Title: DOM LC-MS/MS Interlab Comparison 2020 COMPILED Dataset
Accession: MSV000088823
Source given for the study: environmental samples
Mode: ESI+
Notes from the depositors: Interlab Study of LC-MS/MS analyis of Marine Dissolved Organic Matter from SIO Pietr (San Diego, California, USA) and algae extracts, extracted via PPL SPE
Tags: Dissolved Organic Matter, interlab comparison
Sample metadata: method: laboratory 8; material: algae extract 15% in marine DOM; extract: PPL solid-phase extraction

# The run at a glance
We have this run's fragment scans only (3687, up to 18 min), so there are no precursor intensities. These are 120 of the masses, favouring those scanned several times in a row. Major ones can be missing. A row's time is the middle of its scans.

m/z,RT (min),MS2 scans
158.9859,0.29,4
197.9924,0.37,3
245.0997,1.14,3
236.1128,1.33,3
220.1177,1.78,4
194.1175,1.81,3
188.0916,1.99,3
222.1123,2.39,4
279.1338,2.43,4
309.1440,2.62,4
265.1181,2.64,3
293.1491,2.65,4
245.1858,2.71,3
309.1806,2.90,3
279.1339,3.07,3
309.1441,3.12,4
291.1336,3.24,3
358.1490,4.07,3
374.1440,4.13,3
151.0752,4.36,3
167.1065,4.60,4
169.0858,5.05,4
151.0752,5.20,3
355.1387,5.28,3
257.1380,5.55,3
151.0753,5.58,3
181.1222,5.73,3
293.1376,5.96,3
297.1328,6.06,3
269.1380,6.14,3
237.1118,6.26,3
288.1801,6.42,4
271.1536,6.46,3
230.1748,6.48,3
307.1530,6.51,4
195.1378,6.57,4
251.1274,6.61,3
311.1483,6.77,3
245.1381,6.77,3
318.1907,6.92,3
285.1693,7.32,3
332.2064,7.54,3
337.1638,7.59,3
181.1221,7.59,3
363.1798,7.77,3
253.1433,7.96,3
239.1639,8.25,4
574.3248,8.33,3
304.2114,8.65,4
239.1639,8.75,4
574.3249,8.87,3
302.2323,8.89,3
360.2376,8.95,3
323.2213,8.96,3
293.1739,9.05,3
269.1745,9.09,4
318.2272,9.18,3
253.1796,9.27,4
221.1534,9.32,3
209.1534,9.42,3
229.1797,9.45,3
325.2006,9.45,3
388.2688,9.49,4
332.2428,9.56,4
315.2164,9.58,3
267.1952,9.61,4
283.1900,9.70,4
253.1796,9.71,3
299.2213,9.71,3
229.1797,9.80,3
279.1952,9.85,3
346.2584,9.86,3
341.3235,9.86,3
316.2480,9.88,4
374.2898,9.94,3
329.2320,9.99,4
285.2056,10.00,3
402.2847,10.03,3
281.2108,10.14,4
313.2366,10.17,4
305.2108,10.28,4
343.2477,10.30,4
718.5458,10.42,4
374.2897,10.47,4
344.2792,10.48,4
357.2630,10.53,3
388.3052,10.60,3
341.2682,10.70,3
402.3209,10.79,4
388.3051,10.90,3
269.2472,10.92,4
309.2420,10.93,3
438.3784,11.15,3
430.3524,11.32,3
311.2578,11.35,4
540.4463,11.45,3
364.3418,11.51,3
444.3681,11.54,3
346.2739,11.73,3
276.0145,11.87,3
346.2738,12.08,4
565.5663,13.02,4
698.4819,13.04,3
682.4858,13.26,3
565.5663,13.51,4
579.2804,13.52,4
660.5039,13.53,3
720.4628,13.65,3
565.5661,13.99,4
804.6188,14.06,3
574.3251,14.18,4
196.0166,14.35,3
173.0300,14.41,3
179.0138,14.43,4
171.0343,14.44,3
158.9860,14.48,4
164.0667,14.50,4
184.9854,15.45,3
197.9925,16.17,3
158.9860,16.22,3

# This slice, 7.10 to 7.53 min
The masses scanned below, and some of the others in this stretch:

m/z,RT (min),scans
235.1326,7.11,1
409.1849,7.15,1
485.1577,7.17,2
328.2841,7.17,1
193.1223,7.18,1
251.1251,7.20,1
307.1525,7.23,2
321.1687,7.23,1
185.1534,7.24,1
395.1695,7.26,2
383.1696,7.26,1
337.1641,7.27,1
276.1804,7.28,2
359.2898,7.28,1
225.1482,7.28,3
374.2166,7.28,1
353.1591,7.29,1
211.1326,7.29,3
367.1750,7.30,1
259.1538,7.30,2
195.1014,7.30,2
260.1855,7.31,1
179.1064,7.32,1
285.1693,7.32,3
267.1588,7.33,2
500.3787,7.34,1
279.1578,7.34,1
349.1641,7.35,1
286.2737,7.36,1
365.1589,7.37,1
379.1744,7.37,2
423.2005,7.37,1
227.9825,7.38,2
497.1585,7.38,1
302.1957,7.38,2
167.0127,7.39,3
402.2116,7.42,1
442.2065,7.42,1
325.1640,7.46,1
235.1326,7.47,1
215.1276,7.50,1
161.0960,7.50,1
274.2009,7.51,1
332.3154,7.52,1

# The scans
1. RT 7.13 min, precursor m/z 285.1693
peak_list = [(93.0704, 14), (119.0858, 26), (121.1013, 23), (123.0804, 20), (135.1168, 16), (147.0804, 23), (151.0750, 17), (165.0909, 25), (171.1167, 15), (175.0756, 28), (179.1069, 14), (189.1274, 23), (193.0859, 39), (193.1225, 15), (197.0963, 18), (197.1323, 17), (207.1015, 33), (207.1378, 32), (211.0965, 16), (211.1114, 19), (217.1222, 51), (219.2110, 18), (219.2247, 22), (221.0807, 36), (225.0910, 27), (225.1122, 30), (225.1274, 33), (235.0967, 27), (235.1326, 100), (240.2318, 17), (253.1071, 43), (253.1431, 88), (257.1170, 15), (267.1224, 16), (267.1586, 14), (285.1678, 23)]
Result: Likely formula C15H24O5 ([M+H]+, ion C15H25O5+). Confidence 0.93.
Peak assignments: 93.0704 = C7H9+ | 119.0858 = C9H11+ | 121.1013 = C9H13+ | 123.0804 = C8H11O+ | 135.1168 = C10H15+ | 147.0804 = C10H11O+ | 151.0750 = C9H11O2+ | 165.0909 = C10H13O2+ | 171.1167 = C13H15+ | 179.1069 = C11H15O2+ | 189.1274 = C13H17O+ | 193.1225 = C12H17O2+ loss of C3H8O3 | 197.0963 = C14H13O+ | 207.1015 = C12H15O3+ | 207.1378 = C13H19O2+ loss of C2H6O3 | 211.0965 = C11H15O4+ loss of C4H10O | 217.1222 = C14H17O2+ | 225.1122 = C12H17O4+ loss of C3H8O | 235.1326 = C14H19O3+ | 253.1431 = C14H21O4+ loss of CH4O | 267.1586 = C15H23O4+ loss of H2O | 285.1678 = C15H25O5+ (precursor)

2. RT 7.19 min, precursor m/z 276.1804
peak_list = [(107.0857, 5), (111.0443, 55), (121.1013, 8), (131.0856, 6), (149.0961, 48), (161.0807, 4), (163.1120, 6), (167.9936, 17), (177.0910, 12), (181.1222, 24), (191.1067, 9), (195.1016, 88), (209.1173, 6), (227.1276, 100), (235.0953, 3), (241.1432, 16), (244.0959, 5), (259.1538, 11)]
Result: The ion is C13H26NO5+. Confidence 1.00. Class: Fatty Acyls.
Peak assignments: 107.0857 = C8H11+ | 111.0443 = C6H7O2+ | 121.1013 = C9H13+ | 131.0856 = C10H11+ | 149.0961 = C10H13O+ | 161.0807 = C7H13O4+ | 163.1120 = C11H15O+ | 177.0910 = C11H13O2+ | 181.1222 = C11H17O2+ | 191.1067 = C12H15O2+ | 195.1016 = C11H15O3+ | 209.1173 = C12H17O3+ | 227.1276 = C12H19O4+ | 241.1432 = C13H21O4+ loss of H2O + NH3 | 259.1538 = C13H23O5+ loss of NH3

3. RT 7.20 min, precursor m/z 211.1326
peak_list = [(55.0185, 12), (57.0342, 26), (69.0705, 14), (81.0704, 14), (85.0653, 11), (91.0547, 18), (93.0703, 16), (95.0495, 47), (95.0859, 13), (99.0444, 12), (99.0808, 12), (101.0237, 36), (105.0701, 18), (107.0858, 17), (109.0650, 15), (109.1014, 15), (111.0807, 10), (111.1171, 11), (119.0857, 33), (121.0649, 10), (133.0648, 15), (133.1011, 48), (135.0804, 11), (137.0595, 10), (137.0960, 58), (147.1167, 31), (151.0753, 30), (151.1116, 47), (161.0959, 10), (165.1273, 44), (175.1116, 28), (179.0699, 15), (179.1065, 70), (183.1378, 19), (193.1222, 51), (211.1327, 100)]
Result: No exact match. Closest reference: Methyl jasmonate, CCC=CCC1C(=O)CCC1CC(=O)OC ([M+H]+ 225.1485), shifted by -14.0157 (-CH2). 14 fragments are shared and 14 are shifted. So [M+H]+ of C12H18O3. The link is tentative.
Peak assignments: 57.0342 = C3H5O+ | 69.0705 = C5H9+ | 81.0704 = C6H9+ | 85.0653 = C5H9O+ | 91.0547 = C7H7+ | 93.0703 = C7H9+ | 95.0495 = C6H7O+ | 95.0859 = C7H11+ | 105.0701 = C8H9+ | 107.0858 = C8H11+ | 109.0650 = C7H9O+ | 109.1014 = C8H13+ | 111.0807 = C7H11O+ | 119.0857 = C9H11+ loss of C3H8O3 | 133.1011 = C10H13+ loss of C2H6O3 | 135.0804 = C9H11O+ loss of C3H8O2 | 137.0595 = C8H9O2+ loss of C4H10O | 137.0960 = C9H13O+ loss of C3H6O2 | 147.1167 = C11H15+ loss of CH2O2 + H2O | 151.0753 = C9H11O2+ loss of C3H8O | 151.1116 = C10H15O+ loss of C2H4O2 | 161.0959 = C11H13O+ | 165.1273 = C11H17O+ loss of CH2O2 | 175.1116 = C12H15O+ loss of 2 H2O | 179.1065 = C11H15O2+ loss of CH4O | 193.1222 = C12H17O2+ loss of H2O | 211.1327 = C12H19O3+ (precursor)

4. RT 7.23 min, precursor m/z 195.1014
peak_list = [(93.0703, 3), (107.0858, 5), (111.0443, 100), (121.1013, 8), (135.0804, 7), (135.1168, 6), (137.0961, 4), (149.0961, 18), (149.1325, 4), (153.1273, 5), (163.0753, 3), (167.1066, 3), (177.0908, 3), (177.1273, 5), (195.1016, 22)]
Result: The ion is C11H15O3+. Confidence 0.99.
Peak assignments: 107.0858 = C8H11+ loss of C3H4O3 | 111.0443 = C6H7O2+ loss of C5H8O | 121.1013 = C9H13+ loss of C2H2O3 | 135.0804 = C9H11O+ loss of C2H4O2 | 149.0961 = C10H13O+ loss of CH2O2 | 195.1016 = C11H15O3+ (precursor)

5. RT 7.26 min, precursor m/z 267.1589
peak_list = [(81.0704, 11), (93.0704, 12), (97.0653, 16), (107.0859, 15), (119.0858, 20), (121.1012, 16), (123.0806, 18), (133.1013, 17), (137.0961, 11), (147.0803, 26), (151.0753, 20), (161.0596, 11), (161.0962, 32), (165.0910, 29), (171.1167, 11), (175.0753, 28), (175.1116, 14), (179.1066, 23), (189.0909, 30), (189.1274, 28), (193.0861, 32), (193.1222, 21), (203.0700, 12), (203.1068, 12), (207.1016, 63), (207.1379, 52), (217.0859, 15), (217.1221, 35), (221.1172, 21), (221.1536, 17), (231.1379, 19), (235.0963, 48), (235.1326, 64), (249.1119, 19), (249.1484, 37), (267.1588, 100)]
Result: Appears at about the same time as scan 1, and the two masses fit one molecule, C15H24O5, as [M+H]+ there and [M+H-H2O]+ here. So this ion is probably C15H23O4+.
Peak assignments: 81.0704 = C6H9+ | 93.0704 = C7H9+ | 97.0653 = C6H9O+ | 107.0859 = C8H11+ | 119.0858 = C9H11+ | 121.1012 = C9H13+ | 123.0806 = C8H11O+ | 133.1013 = C10H13+ | 137.0961 = C9H13O+ | 147.0803 = C10H11O+ | 151.0753 = C9H11O2+ | 161.0962 = C11H13O+ | 165.0910 = C10H13O2+ | 171.1167 = C13H15+ | 175.1116 = C12H15O+ loss of C3H8O3 | 179.1066 = C11H15O2+ loss of C4H8O2 | 189.0909 = C12H13O2+ | 189.1274 = C13H17O+ loss of C2H6O3 | 193.0861 = C11H13O3+ loss of C4H10O | 193.1222 = C12H17O2+ loss of C3H6O2 | 203.1068 = C13H15O2+ | 207.1016 = C12H15O3+ loss of C3H8O | 207.1379 = C13H19O2+ loss of C2H4O2 | 217.1221 = C14H17O2+ | 221.1172 = C13H17O3+ loss of C2H6O | 221.1536 = C14H21O2+ loss of CH2O2 | 231.1379 = C15H19O2+ loss of 2 H2O | 235.1326 = C14H19O3+ loss of CH4O | 249.1484 = C15H21O3+ loss of H2O | 267.1588 = C15H23O4+ (precursor)

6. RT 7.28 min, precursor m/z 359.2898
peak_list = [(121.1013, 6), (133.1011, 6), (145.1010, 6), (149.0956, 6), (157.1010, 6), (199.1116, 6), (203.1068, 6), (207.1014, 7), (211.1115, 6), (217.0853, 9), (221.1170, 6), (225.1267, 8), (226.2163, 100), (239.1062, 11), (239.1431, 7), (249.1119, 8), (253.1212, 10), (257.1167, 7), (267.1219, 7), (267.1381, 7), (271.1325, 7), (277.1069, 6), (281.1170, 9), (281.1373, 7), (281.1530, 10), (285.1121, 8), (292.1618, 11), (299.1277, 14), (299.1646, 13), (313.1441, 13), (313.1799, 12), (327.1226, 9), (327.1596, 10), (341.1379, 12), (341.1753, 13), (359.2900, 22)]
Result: Likely formula C19H38N2O4 ([M+H]+, ion C19H39N2O4+).

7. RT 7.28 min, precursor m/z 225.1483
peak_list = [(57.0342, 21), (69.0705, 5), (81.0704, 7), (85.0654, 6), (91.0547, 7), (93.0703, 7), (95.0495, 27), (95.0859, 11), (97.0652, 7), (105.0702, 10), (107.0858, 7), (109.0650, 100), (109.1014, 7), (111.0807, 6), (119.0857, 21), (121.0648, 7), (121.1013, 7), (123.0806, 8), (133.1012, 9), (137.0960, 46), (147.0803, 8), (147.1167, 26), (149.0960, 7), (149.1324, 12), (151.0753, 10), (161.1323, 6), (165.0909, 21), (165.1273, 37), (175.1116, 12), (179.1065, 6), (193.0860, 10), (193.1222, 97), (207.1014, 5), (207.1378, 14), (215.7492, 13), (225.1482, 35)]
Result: The ion is C13H21O3+. Confidence 1.00.
Peak assignments: 57.0342 = C3H5O+ | 69.0705 = C5H9+ | 81.0704 = C6H9+ | 85.0654 = C5H9O+ | 91.0547 = C7H7+ | 93.0703 = C7H9+ | 95.0495 = C6H7O+ | 95.0859 = C7H11+ | 97.0652 = C6H9O+ | 105.0702 = C8H9+ | 107.0858 = C8H11+ | 109.0650 = C7H9O+ | 109.1014 = C8H13+ | 111.0807 = C7H11O+ | 119.0857 = C9H11+ | 121.0648 = C8H9O+ | 121.1013 = C9H13+ | 123.0806 = C8H11O+ | 133.1012 = C10H13+ loss of C3H8O3 | 137.0960 = C9H13O+ loss of C4H8O2 | 147.0803 = C10H11O+ | 147.1167 = C11H15+ loss of C2H6O3 | 149.0960 = C10H13O+ loss of C3H8O2 | 149.1324 = C11H17+ loss of C2H4O3 | 151.0753 = C9H11O2+ loss of C4H10O | 161.1323 = C12H17+ loss of CH2O2 + H2O | 165.0909 = C10H13O2+ loss of C3H8O | 165.1273 = C11H17O+ loss of C2H4O2 | 175.1116 = C12H15O+ | 179.1065 = C11H15O2+ loss of C2H6O | 193.1222 = C12H17O2+ loss of CH4O | 207.1378 = C13H19O2+ loss of H2O | 225.1482 = C13H21O3+ (precursor)

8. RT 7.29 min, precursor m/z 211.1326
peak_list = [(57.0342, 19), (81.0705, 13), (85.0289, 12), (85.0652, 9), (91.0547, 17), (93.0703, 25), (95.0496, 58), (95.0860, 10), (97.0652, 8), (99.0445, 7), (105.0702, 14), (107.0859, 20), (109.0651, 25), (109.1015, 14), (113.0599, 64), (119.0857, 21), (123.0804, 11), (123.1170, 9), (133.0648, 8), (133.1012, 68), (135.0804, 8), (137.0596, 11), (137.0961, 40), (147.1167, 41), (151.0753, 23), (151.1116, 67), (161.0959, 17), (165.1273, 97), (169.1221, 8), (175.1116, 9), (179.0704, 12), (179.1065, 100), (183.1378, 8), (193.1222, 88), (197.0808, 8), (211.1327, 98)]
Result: Level 3: related to the [M+H]+ ion of Methyl jasmonate, CCC=CCC1C(=O)CCC1CC(=O)OC, with -CH2 (-14.0157 Da). (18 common, 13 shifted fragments) Likely C12H18O3, observed as [M+H]+. Reads as one CH2 fewer (demethylated form or lower homolog). Treat the relationship as a lead only.
Peak assignments: 57.0342 = C3H5O+ | 81.0705 = C6H9+ | 85.0652 = C5H9O+ | 91.0547 = C7H7+ | 93.0703 = C7H9+ | 95.0496 = C6H7O+ | 95.0860 = C7H11+ | 97.0652 = C6H9O+ | 105.0702 = C8H9+ | 107.0859 = C8H11+ | 109.0651 = C7H9O+ | 109.1015 = C8H13+ | 119.0857 = C9H11+ loss of C3H8O3 | 123.0804 = C8H11O+ loss of C4H8O2 | 123.1170 = C9H15+ loss of C3H4O3 | 133.1012 = C10H13+ loss of C2H6O3 | 135.0804 = C9H11O+ loss of C3H8O2 | 137.0596 = C8H9O2+ loss of C4H10O | 137.0961 = C9H13O+ loss of C3H6O2 | 147.1167 = C11H15+ loss of CH2O2 + H2O | 151.0753 = C9H11O2+ loss of C3H8O | 151.1116 = C10H15O+ loss of C2H4O2 | 161.0959 = C11H13O+ | 165.1273 = C11H17O+ loss of CH2O2 | 175.1116 = C12H15O+ loss of 2 H2O | 179.1065 = C11H15O2+ loss of CH4O | 193.1222 = C12H17O2+ loss of H2O | 211.1327 = C12H19O3+ (precursor)

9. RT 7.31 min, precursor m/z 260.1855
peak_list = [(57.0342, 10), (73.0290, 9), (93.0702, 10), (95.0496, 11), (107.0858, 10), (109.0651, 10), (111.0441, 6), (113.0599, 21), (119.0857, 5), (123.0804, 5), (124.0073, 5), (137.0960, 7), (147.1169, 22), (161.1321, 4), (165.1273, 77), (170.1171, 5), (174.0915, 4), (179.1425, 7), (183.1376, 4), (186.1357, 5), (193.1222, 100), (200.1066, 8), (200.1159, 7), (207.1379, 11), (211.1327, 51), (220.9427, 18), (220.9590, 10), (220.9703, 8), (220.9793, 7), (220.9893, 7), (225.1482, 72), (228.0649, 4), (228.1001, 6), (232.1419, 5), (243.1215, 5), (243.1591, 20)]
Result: Likely formula C13H22O4 ([M+NH4]+, ion C13H26NO4+). Confidence 0.95.
Peak assignments: 57.0342 = C3H5O+ | 73.0290 = C3H5O2+ | 93.0702 = C7H9+ | 95.0496 = C6H7O+ | 107.0858 = C8H11+ | 109.0651 = C7H9O+ | 111.0441 = C6H7O2+ | 113.0599 = C6H9O2+ | 119.0857 = C9H11+ | 123.0804 = C8H11O+ | 137.0960 = C9H13O+ | 147.1169 = C11H15+ | 161.1321 = C12H17+ | 165.1273 = C11H17O+ | 170.1171 = C9H16NO2+ loss of C4H10O2 | 179.1425 = C12H19O+ | 183.1376 = C11H19O2+ loss of C2H7NO2 | 193.1222 = C12H17O2+ | 207.1379 = C13H19O2+ loss of 2 H2O + NH3 | 211.1327 = C12H19O3+ | 225.1482 = C13H21O3+ loss of H2O + NH3 | 243.1591 = C13H23O4+ loss of NH3

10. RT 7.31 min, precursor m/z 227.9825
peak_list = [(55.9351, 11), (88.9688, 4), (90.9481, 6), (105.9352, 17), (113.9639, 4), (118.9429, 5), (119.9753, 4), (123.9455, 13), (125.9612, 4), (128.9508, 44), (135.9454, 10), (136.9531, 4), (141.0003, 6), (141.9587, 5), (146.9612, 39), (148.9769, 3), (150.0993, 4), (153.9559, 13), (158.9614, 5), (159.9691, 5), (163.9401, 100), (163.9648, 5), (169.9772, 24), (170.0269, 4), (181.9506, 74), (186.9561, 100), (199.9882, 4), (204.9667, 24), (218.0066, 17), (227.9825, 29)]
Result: Reads as inorganic or metal-containing ion. Confidence 0.80.

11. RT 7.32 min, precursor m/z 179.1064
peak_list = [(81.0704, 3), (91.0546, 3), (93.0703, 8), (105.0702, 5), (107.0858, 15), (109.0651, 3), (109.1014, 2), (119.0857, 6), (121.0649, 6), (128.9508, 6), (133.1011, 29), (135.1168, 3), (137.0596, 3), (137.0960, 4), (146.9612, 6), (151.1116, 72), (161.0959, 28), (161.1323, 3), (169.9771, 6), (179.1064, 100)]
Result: The ion is C11H15O2+. Confidence 1.00.
Peak assignments: 91.0546 = C7H7+ loss of C4H8O2 | 93.0703 = C7H9+ loss of C4H6O2 | 105.0702 = C8H9+ loss of C3H6O2 | 107.0858 = C8H11+ loss of C3H4O2 | 119.0857 = C9H11+ loss of C2H4O2 | 121.0649 = C8H9O+ loss of C3H6O | 133.1011 = C10H13+ loss of CH2O2 | 137.0960 = C9H13O+ loss of C2H2O | 151.1116 = C10H15O+ loss of CO | 161.0959 = C11H13O+ loss of H2O | 179.1064 = C11H15O2+ (precursor)

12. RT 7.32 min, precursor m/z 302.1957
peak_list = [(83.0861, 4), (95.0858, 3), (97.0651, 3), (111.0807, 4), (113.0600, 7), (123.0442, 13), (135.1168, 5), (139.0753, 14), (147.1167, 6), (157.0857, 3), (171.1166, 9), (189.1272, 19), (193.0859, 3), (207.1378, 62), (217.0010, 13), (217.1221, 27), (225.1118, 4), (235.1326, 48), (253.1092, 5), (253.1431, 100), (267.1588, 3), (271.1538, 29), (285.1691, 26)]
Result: Appears at about the same time as scan 1, and together they fit one molecule, C15H24O5, as [M+H]+ there and [M+NH4]+ here. So this ion is probably C15H28NO5+.
Peak assignments: 113.0600 = C6H9O2+ | 123.0442 = C7H7O2+ | 135.1168 = C10H15+ | 139.0753 = C8H11O2+ | 147.1167 = C11H15+ | 171.1166 = C13H15+ | 189.1272 = C13H17O+ | 207.1378 = C13H19O2+ | 217.1221 = C14H17O2+ | 235.1326 = C14H19O3+ | 253.1431 = C14H21O4+ | 271.1538 = C14H23O5+ loss of CH5N

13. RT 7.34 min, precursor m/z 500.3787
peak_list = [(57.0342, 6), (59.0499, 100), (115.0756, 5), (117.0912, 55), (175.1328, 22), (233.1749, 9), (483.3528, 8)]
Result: [M+NH4]+ of C24H50O9, probably PPG (8), CC(O)COC(C)COC(C)COC(C)COC(C)COC(C)COC(C)COC(C)CO. Confidence 0.71. Class: Organooxygen compounds.
Peak assignments: 57.0342 = C3H5O+ | 59.0499 = C3H7O+ | 115.0756 = C6H11O2+ | 117.0912 = C6H13O2+ | 175.1328 = C9H19O3+ | 233.1749 = C12H25O4+ | 483.3528 = C24H51O9+ loss of NH3
Possible structures for C24H50O9 [M+NH4]+ (probability): PPG (8), CC(O)COC(C)COC(C)COC(C)COC(C)COC(C)COC(C)COC(C)CO, p=71% | CC(O)COC(C)COC(C)COC(C)COCC(C)OCC(C)OCC(C)OCC(C)O, p=6% | something else, p=23%

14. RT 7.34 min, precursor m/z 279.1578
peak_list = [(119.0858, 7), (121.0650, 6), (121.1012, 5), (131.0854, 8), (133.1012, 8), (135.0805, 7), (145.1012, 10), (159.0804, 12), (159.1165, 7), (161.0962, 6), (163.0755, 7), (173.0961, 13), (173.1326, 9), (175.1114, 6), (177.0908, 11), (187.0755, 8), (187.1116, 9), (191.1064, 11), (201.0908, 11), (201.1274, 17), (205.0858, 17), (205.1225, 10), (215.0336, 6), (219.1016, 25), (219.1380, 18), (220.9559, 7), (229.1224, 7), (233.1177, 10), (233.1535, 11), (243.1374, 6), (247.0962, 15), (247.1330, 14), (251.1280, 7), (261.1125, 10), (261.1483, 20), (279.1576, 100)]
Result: Losses from the precursor: H2O to 261.1483, CH4O to 247.1330, CH2O2 to 233.1535, C2H4O2 to 219.1380. Fragments with one fitting formula: 173.1326 C13H17+, 159.0804 C11H11O+, 145.1012 C11H13+, 135.0805 C9H11O+, 133.1012 C10H13+, 131.0854 C10H11+, 121.1012 C9H13+, 121.0650 C8H9O+, 119.0858 C9H11+. Formula: undetermined. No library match.

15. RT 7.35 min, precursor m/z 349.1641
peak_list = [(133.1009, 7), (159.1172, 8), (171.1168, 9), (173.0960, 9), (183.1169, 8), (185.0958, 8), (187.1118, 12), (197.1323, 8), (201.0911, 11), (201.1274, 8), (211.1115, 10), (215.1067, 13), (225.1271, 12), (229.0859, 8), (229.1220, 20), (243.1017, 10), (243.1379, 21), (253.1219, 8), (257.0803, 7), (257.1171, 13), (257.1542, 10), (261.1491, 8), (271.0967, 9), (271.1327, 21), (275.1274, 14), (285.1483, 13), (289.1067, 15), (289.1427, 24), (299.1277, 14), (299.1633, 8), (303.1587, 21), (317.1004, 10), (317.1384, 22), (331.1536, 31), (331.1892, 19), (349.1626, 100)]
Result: Losses from the precursor: H2O to 331.1536, CH4O to 317.1384, CH2O2 to 303.1587, C2H4O2 to 289.1427. Fragments with one fitting formula: 173.0960 C12H13O+, 171.1168 C13H15+, 159.1172 C12H15+. Formula: undetermined. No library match.

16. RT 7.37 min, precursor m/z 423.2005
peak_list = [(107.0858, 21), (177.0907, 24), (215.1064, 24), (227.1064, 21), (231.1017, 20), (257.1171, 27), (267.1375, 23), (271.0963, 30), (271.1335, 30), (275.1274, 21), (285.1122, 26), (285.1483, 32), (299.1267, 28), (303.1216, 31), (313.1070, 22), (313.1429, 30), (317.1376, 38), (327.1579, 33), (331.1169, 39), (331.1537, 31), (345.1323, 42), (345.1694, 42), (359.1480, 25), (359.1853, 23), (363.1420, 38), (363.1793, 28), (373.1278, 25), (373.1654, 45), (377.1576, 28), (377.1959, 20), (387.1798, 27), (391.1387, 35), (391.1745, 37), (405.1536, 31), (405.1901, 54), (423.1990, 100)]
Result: Best ion formula, uncertain: C22H31O8+.

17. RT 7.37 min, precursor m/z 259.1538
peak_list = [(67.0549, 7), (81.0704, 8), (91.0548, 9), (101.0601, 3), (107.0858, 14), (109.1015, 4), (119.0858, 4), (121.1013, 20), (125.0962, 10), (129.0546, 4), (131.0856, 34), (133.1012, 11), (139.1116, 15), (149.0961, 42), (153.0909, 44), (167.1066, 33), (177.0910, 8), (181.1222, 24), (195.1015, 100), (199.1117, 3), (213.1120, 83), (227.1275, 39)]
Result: Likely formula C13H22O5 ([M+H]+, ion C13H23O5+). Confidence 0.99.
Peak assignments: 67.0549 = C5H7+ | 81.0704 = C6H9+ | 91.0548 = C7H7+ | 107.0858 = C8H11+ | 121.1013 = C9H13+ | 125.0962 = C8H13O+ | 131.0856 = C10H11+ | 133.1012 = C10H13+ | 139.1116 = C9H15O+ | 149.0961 = C10H13O+ | 153.0909 = C9H13O2+ | 167.1066 = C10H15O2+ loss of C3H8O3 | 177.0910 = C11H13O2+ | 181.1222 = C11H17O2+ loss of C2H6O3 | 195.1015 = C11H15O3+ | 213.1120 = C11H17O4+ loss of C2H6O | 227.1275 = C12H19O4+ loss of CH4O

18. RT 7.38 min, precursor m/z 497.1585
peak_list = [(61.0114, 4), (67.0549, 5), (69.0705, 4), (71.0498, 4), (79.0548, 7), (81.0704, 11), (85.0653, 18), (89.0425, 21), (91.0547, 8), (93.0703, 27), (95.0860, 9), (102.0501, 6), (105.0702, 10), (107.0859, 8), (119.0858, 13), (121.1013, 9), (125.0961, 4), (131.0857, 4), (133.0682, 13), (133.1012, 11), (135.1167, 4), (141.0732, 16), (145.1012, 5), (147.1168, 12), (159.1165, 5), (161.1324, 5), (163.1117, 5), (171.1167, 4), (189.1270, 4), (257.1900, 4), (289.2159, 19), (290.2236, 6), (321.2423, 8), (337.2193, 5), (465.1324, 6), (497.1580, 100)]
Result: Losses from the precursor: CH4O to 465.1324. Tentative formulas, best first: C22H29N2O9S+ 0.54. Top candidate: [M+H]+ of C22H28N2O9S. Under C22H29N2O9S+: assigned product ions: 465.1324 C21H25N2O8S+, 289.2159 C19H29O2+, 257.1900 C18H25O+, 189.1270 C13H17O+, 171.1167 C13H15+, 163.1117 C11H15O+, 161.1324 C12H17+, 159.1165 C12H15+, 147.1168 C11H15+, 145.1012 C11H13+, 141.0732 C8H13S+, 135.1167 C10H15+, 133.1012 C10H13+, 133.0682 C6H13OS+, 131.0857 C10H11+, 125.0961 C8H13O+, 121.1013 C9H13+, 119.0858 C9H11+, 107.0859 C8H11+, 105.0702 C8H9+, 95.0860 C7H11+, 93.0703 C7H9+, 91.0547 C7H7+, 89.0425 C4H9S+, 85.0653 C5H9O+, 81.0704 C6H9+, 79.0548 C6H7+, 71.0498 C4H7O+, 69.0705 C5H9+, 67.0549 C5H7+, 61.0114 C2H5S+. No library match.

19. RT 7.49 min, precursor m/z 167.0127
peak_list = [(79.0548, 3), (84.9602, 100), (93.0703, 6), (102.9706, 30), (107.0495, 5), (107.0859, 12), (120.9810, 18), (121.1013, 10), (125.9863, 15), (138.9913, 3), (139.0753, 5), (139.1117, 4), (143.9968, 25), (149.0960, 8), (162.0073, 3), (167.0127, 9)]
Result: Reads as inorganic or metal-containing ion. Confidence 0.80.

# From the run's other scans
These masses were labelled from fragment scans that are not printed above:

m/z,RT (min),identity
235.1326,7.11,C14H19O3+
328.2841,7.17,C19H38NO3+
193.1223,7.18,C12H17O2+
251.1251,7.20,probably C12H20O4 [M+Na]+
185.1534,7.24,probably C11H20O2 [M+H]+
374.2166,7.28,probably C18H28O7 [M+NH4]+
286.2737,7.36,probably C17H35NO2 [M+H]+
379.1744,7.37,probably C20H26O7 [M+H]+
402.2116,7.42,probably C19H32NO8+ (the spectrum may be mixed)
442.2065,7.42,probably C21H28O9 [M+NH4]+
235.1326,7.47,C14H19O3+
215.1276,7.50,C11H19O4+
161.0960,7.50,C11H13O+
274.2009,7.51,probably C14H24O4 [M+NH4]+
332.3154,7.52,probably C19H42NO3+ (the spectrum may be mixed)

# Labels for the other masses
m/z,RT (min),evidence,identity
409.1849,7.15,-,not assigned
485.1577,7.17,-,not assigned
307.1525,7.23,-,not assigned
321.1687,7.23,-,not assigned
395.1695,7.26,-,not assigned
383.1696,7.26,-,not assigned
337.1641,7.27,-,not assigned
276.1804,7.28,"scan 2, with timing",probably [M+NH4]+ of the molecule that gives 259.1538 (C13H22O5)
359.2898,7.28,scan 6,probably C19H38N2O4 [M+H]+
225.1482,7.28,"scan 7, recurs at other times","C13H21O3+ (perhaps background, or a peak's tail)"
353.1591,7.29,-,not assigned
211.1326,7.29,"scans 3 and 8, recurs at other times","probably C12H18O3 [M+H]+ (perhaps background, or a peak's tail)"
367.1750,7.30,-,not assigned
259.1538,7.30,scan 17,probably C13H22O5 [M+H]+
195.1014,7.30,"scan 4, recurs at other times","C11H15O3+ (perhaps background, or a peak's tail)"
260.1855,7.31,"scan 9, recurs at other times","probably C13H22O4 [M+NH4]+ (perhaps background, or a peak's tail)"
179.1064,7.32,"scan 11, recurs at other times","C11H15O2+ (perhaps background, or a peak's tail)"
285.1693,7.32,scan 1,probably C15H24O5 [M+H]+
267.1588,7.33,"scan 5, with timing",probably [M+H-H2O]+ of the molecule that gives 285.1693 (C15H24O5)
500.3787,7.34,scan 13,"likely PPG (8), C24H50O9 [M+NH4]+, usually a lab contaminant"
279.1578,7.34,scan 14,not assigned
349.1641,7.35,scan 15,not assigned
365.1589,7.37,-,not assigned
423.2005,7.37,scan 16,tentatively C22H31O8+
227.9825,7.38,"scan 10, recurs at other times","probably an inorganic or metal-containing ion (perhaps background, or a peak's tail)"
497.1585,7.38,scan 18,not assigned
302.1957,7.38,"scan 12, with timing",probably [M+NH4]+ of the molecule that gives 285.1693 (C15H24O5)
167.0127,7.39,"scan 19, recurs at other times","probably an inorganic or metal-containing ion (perhaps background, or a peak's tail)"
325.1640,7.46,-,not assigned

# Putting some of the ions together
- At 7.30 min, 2 masses probably come from one molecule, C13H22O5: 259.1538 [M+H]+ and 276.1804 [M+NH4]+.
- At 7.32 min, 3 masses probably come from one molecule, C15H24O5: 285.1693 [M+H]+, 302.1957 [M+NH4]+ and 267.1588 [M+H-H2O]+.